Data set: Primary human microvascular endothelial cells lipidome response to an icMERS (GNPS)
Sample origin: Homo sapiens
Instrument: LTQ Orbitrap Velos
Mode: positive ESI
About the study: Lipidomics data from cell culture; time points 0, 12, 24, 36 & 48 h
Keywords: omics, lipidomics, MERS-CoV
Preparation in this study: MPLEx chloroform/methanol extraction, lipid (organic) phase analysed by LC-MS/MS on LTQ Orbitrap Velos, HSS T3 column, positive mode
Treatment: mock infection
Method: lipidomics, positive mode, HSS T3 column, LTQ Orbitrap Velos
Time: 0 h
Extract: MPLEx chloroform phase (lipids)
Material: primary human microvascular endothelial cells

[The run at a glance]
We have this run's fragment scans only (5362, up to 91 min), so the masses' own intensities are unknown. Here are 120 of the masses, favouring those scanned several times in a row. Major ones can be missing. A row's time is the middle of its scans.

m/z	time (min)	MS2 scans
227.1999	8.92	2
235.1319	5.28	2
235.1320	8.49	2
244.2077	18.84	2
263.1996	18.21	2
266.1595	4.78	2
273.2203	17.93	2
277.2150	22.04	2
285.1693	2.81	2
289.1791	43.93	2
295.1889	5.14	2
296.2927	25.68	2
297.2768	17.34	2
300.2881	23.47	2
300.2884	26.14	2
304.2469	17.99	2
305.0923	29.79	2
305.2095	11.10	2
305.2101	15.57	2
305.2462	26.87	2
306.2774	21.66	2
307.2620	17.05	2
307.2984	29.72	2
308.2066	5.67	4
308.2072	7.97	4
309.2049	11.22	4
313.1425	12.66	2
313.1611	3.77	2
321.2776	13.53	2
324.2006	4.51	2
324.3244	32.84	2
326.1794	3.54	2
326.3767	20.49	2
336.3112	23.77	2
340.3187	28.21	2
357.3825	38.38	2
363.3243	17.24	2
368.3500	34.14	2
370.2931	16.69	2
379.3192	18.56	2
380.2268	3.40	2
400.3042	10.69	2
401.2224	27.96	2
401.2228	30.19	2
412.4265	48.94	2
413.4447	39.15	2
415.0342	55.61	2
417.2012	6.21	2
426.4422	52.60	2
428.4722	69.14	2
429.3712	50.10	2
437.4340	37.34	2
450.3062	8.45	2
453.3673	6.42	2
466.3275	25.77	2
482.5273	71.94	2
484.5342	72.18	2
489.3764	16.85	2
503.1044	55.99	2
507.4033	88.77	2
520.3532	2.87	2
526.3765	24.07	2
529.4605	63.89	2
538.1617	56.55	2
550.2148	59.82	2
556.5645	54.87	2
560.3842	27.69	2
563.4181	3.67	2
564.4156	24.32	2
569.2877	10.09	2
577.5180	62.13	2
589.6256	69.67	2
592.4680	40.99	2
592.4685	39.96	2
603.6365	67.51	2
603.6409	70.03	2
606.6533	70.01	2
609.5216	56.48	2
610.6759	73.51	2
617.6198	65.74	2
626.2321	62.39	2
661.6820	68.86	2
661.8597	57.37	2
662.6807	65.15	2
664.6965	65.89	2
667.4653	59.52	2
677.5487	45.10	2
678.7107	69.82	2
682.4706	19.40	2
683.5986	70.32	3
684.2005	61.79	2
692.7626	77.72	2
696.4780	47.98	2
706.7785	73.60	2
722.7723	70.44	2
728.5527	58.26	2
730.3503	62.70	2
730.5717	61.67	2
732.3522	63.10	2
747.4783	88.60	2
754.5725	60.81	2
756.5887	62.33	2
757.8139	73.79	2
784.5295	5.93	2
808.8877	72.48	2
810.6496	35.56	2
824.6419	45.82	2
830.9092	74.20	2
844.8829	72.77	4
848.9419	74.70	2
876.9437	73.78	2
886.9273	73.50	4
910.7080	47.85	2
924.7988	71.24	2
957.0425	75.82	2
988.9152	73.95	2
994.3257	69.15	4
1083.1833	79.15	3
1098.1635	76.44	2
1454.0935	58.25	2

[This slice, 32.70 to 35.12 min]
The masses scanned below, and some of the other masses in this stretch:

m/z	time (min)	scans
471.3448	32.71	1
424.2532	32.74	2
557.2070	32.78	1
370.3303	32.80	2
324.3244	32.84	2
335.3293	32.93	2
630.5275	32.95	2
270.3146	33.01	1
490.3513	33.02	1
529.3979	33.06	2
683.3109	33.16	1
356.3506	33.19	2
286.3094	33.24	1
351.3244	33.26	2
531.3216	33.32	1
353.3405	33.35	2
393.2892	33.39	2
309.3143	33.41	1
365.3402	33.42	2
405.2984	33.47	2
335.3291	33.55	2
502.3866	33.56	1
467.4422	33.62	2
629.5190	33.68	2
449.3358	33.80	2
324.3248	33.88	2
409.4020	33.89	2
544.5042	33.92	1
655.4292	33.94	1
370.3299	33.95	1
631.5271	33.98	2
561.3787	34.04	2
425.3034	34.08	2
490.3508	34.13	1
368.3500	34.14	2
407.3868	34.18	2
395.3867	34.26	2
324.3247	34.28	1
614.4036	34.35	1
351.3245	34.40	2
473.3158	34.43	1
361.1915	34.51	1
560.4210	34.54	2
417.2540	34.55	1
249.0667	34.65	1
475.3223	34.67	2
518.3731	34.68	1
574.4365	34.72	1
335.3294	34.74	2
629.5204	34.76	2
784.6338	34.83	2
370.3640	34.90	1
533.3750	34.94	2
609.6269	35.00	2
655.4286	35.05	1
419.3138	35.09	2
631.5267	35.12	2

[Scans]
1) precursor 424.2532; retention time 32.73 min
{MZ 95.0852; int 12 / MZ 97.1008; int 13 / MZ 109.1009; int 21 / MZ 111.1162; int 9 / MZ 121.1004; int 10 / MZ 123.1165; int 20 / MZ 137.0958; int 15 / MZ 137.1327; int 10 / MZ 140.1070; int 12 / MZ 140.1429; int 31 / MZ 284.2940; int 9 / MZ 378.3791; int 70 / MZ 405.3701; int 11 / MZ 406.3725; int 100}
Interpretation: Small ions: 140.1429 C9H18N+, 140.1070 C8H14NO+, 137.1327 C10H17+, 123.1165 C9H15+, 121.1004 C9H13+, 111.1162 C8H15+, 109.1009 C8H13+, 97.1008 C7H13+, 95.0852 C7H11+. Formula: undetermined. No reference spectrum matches.

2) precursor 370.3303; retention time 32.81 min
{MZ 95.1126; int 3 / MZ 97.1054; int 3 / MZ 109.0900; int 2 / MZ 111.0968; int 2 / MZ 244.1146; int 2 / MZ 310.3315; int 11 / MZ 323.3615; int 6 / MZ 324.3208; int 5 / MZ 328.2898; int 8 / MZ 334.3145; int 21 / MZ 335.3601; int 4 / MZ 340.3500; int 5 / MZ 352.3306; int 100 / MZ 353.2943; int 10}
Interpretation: Ion formula probably C22H44NO3+. Much of the strong signal is not assigned to this ion.

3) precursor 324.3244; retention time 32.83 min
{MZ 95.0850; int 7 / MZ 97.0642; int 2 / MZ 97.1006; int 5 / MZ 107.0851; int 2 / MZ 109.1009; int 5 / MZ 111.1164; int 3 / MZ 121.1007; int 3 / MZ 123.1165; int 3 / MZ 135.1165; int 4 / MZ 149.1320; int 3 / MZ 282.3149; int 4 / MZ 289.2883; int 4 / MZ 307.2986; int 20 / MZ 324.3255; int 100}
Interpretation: A weak lead: FA 21:1 amide, C21H41NO, [M+H]+.
Annotated peaks: 95.0850 C7H11+; 97.0642 C6H9O+; 97.1006 C7H13+; 107.0851 C8H11+; 109.1009 C8H13+; 111.1164 C8H15+; 121.1007 C9H13+; 123.1165 C9H15+; 135.1165 C10H15+; 149.1320 C11H17+; 282.3149 C19H40N+ loss of C2H2O; 289.2883 C21H37+ loss of H2O + NH3; 307.2986 C21H39O+ loss of NH3; 324.3255 C21H42NO+ precursor

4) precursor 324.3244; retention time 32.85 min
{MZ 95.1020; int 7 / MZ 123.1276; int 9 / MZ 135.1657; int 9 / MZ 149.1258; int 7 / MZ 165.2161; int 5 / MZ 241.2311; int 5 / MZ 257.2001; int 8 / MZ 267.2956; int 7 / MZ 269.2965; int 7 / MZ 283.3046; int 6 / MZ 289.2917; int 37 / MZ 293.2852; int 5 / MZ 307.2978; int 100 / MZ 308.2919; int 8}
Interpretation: Ion formula probably C21H42NO+.
Annotated peaks: 307.2978 C21H39O+ loss of NH3

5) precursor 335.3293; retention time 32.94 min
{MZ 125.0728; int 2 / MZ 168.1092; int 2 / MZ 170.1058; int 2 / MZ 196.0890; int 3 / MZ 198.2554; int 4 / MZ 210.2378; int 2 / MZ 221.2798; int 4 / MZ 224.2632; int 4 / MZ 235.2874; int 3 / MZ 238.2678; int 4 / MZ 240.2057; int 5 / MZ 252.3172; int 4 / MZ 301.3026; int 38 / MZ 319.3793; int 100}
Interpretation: Ion formula C23H43O+; adduct and structure open. This scan alone may not settle the call. Much of the strong signal is not assigned to this ion.

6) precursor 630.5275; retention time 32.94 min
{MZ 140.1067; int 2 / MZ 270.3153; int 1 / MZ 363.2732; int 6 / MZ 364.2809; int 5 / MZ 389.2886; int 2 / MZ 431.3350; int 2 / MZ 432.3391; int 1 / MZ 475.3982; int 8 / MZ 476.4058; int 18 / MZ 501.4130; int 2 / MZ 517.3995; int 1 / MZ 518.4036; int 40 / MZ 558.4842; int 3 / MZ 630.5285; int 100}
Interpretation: Tentative formulas, best first: C36H72NO7+, score 0.81. Assuming C36H72NO7+: assigned ions: 518.4036 C28H56NO7+, 501.4130 C29H57O6+, 475.3982 C27H55O6+, 431.3350 C24H47O6+, 389.2886 C21H41O6+, 363.2732 C19H39O6+. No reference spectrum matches.

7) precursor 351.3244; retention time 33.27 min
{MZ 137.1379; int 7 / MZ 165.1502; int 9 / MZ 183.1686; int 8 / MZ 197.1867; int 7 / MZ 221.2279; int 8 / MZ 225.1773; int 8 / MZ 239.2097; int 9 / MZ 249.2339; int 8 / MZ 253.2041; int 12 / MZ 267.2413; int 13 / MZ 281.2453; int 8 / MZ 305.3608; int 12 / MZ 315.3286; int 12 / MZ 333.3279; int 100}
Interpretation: Ion formula C23H43O2+; adduct and structure open. This scan alone may not settle the call. Much of the strong signal is not assigned to this ion.

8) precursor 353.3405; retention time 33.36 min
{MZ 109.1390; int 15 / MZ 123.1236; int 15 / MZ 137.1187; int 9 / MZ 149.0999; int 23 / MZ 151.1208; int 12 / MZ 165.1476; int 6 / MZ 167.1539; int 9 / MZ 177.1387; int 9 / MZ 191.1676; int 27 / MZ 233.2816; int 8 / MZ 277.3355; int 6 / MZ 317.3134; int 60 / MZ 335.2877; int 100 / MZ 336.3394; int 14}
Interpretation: Ion formula C23H45O2+; adduct and structure open. This scan alone may not settle the call. Much of the strong signal is not assigned to this ion.

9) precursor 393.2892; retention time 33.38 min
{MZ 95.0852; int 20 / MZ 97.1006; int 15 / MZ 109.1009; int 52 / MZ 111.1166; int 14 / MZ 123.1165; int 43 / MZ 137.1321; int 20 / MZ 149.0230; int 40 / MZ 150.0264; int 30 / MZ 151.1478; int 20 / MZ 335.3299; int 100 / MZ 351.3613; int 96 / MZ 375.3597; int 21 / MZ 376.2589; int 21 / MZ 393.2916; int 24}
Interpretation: Small ions: 151.1478 C11H19+, 137.1321 C10H17+, 123.1165 C9H15+, 111.1166 C8H15+, 109.1009 C8H13+, 97.1006 C7H13+, 95.0852 C7H11+. Formula: undetermined. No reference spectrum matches.

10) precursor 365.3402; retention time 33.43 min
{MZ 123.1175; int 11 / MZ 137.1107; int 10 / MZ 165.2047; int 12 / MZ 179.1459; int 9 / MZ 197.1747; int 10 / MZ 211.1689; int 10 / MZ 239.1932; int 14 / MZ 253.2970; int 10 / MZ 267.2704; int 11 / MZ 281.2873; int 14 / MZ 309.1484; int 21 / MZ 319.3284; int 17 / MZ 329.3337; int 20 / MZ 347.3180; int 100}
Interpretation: Ion formula C24H45O2+; adduct and structure open. This scan alone may not settle the call. Much of the strong signal is not assigned to this ion.

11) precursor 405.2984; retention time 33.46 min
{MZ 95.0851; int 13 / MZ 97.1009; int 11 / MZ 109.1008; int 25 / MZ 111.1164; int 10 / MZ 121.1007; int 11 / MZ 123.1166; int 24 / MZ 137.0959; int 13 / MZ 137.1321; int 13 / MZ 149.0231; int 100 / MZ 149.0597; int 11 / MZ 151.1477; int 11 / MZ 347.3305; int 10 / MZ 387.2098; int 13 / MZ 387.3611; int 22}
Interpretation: Ion C25H41O4+, likely [M+H]+ of C25H40O4; structure open.
Annotated peaks: 95.0851 C7H11+; 97.1009 C7H13+; 109.1008 C8H13+; 111.1164 C8H15+; 121.1007 C9H13+; 123.1166 C9H15+; 137.0959 C9H13O+; 137.1321 C10H17+; 149.0231 C8H5O3+; 149.0597 C9H9O2+; 151.1477 C11H19+

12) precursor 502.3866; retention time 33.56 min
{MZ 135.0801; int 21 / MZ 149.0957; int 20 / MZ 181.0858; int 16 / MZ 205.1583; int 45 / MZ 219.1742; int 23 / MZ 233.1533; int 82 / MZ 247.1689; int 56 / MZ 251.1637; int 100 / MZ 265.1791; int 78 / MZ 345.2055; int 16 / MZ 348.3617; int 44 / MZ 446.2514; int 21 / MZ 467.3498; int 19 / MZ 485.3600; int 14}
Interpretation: Formula only (level 4): ion C31H52NO4+; adduct uncertain.
Annotated peaks: 135.0801 C9H11O+; 149.0957 C10H13O+; 181.0858 C10H13O3+; 205.1583 C14H21O+; 219.1742 C15H23O+; 233.1533 C15H21O2+; 247.1689 C16H23O2+; 251.1637 C15H23O3+; 265.1791 C16H25O3+; 345.2055 C21H29O4+; 348.3617 C24H46N+; 467.3498 C31H47O3+ loss of H2O + NH3; 485.3600 C31H49O4+ loss of NH3

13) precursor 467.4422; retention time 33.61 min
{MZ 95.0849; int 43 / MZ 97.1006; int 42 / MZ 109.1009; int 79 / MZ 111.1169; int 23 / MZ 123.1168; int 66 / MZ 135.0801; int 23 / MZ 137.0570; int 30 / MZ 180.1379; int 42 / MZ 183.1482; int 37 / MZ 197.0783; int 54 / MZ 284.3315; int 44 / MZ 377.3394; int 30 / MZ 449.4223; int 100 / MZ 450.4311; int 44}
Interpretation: Small ions: 123.1168 C9H15+, 111.1169 C8H15+, 109.1009 C8H13+, 97.1006 C7H13+, 95.0849 C7H11+. Formula: undetermined. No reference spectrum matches.

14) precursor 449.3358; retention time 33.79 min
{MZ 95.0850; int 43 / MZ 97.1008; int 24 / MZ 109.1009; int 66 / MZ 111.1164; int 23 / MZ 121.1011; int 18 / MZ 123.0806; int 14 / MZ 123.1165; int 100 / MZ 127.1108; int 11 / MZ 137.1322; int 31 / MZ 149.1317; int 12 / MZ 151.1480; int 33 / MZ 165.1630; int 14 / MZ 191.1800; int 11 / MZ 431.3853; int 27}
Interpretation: Tentative formulas, best first: C26H45N2O4+, score 0.69. The first would be C26H44N2O4 as [M+H]+. Assuming C26H45N2O4+: fragments: 191.1800 C14H23+, 165.1630 C12H21+, 151.1480 C11H19+, 149.1317 C11H17+, 137.1322 C10H17+, 127.1108 C8H15O+, 123.1165 C9H15+, 123.0806 C8H11O+, 121.1011 C9H13+, 111.1164 C8H15+, 109.1009 C8H13+, 97.1008 C7H13+, 95.0850 C7H11+. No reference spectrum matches.

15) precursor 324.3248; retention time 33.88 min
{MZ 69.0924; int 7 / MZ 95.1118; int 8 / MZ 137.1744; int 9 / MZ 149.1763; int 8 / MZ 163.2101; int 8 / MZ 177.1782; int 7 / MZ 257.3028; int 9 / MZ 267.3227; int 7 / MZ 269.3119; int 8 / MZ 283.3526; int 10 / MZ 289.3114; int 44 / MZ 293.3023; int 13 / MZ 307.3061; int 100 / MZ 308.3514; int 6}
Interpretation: Ion formula probably C21H42NO+. This scan alone may not settle the call. Much of the strong signal is not assigned to this ion.

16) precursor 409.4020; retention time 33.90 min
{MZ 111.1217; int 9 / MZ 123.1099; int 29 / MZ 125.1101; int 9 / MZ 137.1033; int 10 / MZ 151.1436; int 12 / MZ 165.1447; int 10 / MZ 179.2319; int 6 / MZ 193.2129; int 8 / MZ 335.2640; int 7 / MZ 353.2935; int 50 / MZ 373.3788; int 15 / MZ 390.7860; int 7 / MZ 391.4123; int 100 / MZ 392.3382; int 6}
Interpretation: Ion formula C27H53O2+; adduct and structure open. This scan alone may not settle the call. Much of the strong signal is not assigned to this ion.

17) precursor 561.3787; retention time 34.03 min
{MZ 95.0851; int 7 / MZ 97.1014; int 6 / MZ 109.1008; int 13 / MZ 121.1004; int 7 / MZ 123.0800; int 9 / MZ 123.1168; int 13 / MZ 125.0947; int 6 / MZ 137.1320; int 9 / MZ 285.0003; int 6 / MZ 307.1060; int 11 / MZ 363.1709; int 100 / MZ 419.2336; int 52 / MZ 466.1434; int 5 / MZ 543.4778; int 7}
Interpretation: Small ions: 137.1320 C10H17+, 123.1168 C9H15+, 121.1004 C9H13+, 109.1008 C8H13+, 97.1014 C7H13+, 95.0851 C7H11+. Formula: undetermined. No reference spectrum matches.

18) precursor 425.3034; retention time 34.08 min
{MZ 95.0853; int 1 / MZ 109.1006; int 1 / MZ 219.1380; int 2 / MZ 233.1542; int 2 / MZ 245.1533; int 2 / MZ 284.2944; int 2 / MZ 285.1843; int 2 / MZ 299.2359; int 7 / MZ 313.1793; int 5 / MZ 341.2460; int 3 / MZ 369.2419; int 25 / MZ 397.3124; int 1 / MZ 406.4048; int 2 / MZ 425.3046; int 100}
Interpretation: Level 4: C28H41O3+.
Annotated peaks: 95.0853 C7H11+; 109.1006 C8H13+; 219.1380 C14H19O2+; 233.1542 C15H21O2+; 245.1533 C16H21O2+; 285.1843 C19H25O2+; 299.2359 C21H31O+; 313.1793 C20H25O3+; 341.2460 C23H33O2+ loss of C5H8O; 369.2419 C24H33O3+ loss of C4H8; 425.3046 C28H41O3+ precursor

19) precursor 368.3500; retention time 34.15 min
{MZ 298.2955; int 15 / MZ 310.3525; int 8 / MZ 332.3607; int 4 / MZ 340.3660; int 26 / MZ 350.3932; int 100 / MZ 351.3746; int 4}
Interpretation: Ion formula probably C23H46NO2+. This scan alone may not settle the call. Much of the strong signal is not assigned to this ion.

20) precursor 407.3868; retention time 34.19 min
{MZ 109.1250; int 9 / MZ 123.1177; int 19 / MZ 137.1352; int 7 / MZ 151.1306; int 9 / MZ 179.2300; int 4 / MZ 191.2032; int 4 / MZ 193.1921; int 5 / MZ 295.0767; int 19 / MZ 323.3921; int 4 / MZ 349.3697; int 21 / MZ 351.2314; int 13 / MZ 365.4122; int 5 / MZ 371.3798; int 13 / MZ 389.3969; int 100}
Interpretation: Ion formula C27H51O2+; adduct and structure open. This scan alone may not settle the call. Much of the strong signal is not assigned to this ion.

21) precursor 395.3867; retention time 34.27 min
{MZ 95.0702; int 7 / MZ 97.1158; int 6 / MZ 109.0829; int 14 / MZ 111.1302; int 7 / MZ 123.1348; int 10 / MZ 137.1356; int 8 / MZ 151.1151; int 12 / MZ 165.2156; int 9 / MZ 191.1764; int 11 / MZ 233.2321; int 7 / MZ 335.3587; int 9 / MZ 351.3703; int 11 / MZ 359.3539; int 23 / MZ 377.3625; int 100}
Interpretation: Ion formula C26H51O2+; adduct and structure open. This scan alone may not settle the call. Much of the strong signal is not assigned to this ion.

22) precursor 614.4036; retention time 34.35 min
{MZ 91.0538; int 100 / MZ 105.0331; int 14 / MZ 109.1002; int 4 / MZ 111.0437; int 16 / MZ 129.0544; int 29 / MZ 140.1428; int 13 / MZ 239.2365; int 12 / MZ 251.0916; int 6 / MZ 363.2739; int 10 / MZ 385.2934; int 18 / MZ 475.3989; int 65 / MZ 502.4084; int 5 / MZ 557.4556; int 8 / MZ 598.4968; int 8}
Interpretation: Ion formula C36H56NO7+; adduct and structure open.
Annotated peaks: 91.0538 C7H7+; 105.0331 C7H5O+; 109.1002 C8H13+; 111.0437 C6H7O2+; 129.0544 C6H9O3+; 239.2365 C16H31O+; 251.0916 C13H15O5+; 363.2739 C19H39O6+; 385.2934 C22H41O5+; 475.3989 C30H53NO3+•

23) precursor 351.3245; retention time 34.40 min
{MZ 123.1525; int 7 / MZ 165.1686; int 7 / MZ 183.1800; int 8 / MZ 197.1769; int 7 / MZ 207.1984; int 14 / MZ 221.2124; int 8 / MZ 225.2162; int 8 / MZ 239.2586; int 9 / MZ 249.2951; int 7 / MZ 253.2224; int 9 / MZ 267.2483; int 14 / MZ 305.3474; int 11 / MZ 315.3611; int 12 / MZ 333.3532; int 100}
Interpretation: Ion formula C23H43O2+; adduct and structure open. This scan alone may not settle the call. Much of the strong signal is not assigned to this ion.

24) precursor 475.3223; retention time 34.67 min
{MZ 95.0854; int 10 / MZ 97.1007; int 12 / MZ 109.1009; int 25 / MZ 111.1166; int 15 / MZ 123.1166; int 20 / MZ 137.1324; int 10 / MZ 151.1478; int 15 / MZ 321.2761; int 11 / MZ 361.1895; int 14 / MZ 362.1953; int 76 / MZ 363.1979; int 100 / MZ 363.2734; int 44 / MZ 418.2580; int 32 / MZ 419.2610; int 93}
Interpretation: Precursor loses C4H8 to 419.2610. Small ions: 151.1478 C11H19+, 137.1324 C10H17+, 123.1166 C9H15+, 111.1166 C8H15+, 109.1009 C8H13+, 97.1007 C7H13+, 95.0854 C7H11+. Formula: undetermined. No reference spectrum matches.

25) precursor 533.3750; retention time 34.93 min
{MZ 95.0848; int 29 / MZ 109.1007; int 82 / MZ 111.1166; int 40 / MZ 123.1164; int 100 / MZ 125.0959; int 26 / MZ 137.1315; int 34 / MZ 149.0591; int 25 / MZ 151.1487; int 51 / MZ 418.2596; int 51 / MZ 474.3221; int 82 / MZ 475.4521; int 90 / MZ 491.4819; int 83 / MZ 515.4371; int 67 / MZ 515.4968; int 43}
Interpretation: Small ions: 151.1487 C11H19+, 137.1315 C10H17+, 123.1164 C9H15+, 111.1166 C8H15+, 109.1007 C8H13+, 95.0848 C7H11+. Formula: undetermined. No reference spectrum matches.

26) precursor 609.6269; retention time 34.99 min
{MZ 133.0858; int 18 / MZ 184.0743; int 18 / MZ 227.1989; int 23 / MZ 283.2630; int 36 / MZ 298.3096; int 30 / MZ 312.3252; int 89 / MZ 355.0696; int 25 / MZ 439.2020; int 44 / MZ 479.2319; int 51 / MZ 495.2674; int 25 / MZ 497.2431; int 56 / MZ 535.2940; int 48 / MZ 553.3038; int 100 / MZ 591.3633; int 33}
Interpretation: Small ions: 133.0858 C6H13O3+. Formula: undetermined. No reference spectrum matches.

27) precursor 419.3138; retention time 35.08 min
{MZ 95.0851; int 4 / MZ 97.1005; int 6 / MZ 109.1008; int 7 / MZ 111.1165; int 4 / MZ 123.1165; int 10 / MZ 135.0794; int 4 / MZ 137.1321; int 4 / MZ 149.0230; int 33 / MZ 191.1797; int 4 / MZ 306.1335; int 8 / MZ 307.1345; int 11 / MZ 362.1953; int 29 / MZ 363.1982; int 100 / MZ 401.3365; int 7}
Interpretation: Ion C26H43O4+, likely [M+H]+ of C26H42O4; structure open.

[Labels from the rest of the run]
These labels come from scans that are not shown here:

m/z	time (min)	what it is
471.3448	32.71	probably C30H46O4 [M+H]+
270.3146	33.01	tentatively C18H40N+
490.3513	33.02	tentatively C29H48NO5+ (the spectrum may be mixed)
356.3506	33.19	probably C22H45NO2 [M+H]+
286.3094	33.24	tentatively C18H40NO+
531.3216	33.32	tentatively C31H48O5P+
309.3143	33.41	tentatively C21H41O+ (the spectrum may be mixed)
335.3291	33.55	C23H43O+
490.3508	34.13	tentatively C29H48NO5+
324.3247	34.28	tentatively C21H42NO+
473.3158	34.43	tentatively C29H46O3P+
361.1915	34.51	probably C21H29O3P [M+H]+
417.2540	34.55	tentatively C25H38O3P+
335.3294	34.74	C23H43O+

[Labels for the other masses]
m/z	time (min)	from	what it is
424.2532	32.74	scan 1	no label
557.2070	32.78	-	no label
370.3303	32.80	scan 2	tentatively C22H44NO3+ (the spectrum may be mixed)
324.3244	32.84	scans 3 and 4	tentatively FA 21:1 amide, C21H41NO [M+H]+, usually a lab contaminant
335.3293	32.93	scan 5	probably C23H43O+ (the spectrum may be mixed)
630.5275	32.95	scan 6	no label
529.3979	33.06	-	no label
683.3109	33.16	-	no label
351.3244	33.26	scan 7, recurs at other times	probably C23H43O2+ (the spectrum may be mixed) (perhaps background, or a peak's tail)
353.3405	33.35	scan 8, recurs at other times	probably C23H45O2+ (the spectrum may be mixed) (perhaps background, or a peak's tail)
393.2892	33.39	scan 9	no label
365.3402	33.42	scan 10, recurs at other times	probably C24H45O2+ (the spectrum may be mixed) (perhaps background, or a peak's tail)
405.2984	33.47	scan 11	probably C25H40O4 [M+H]+
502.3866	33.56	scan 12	C31H52NO4+
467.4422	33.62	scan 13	no label
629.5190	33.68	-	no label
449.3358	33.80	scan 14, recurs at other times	no label (perhaps background, or a peak's tail)
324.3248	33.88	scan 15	tentatively C21H42NO+ (the spectrum may be mixed)
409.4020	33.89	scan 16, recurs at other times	probably C27H53O2+ (the spectrum may be mixed) (perhaps background, or a peak's tail)
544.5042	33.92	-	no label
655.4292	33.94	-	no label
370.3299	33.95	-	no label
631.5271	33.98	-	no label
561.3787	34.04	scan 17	no label
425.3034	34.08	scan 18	C28H41O3+
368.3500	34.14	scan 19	tentatively C23H46NO2+ (the spectrum may be mixed)
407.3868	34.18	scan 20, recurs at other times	probably C27H51O2+ (the spectrum may be mixed) (perhaps background, or a peak's tail)
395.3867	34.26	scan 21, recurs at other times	probably C26H51O2+ (the spectrum may be mixed) (perhaps background, or a peak's tail)
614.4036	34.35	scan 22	C36H56NO7+
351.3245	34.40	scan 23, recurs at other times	probably C23H43O2+ (the spectrum may be mixed) (perhaps background, or a peak's tail)
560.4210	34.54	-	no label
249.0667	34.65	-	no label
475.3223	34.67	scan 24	no label
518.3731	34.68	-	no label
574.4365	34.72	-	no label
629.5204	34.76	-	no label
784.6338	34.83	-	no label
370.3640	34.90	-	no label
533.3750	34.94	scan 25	no label
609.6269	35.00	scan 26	no label
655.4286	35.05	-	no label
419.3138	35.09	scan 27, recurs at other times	probably C26H42O4 [M+H]+ (perhaps background, or a peak's tail)
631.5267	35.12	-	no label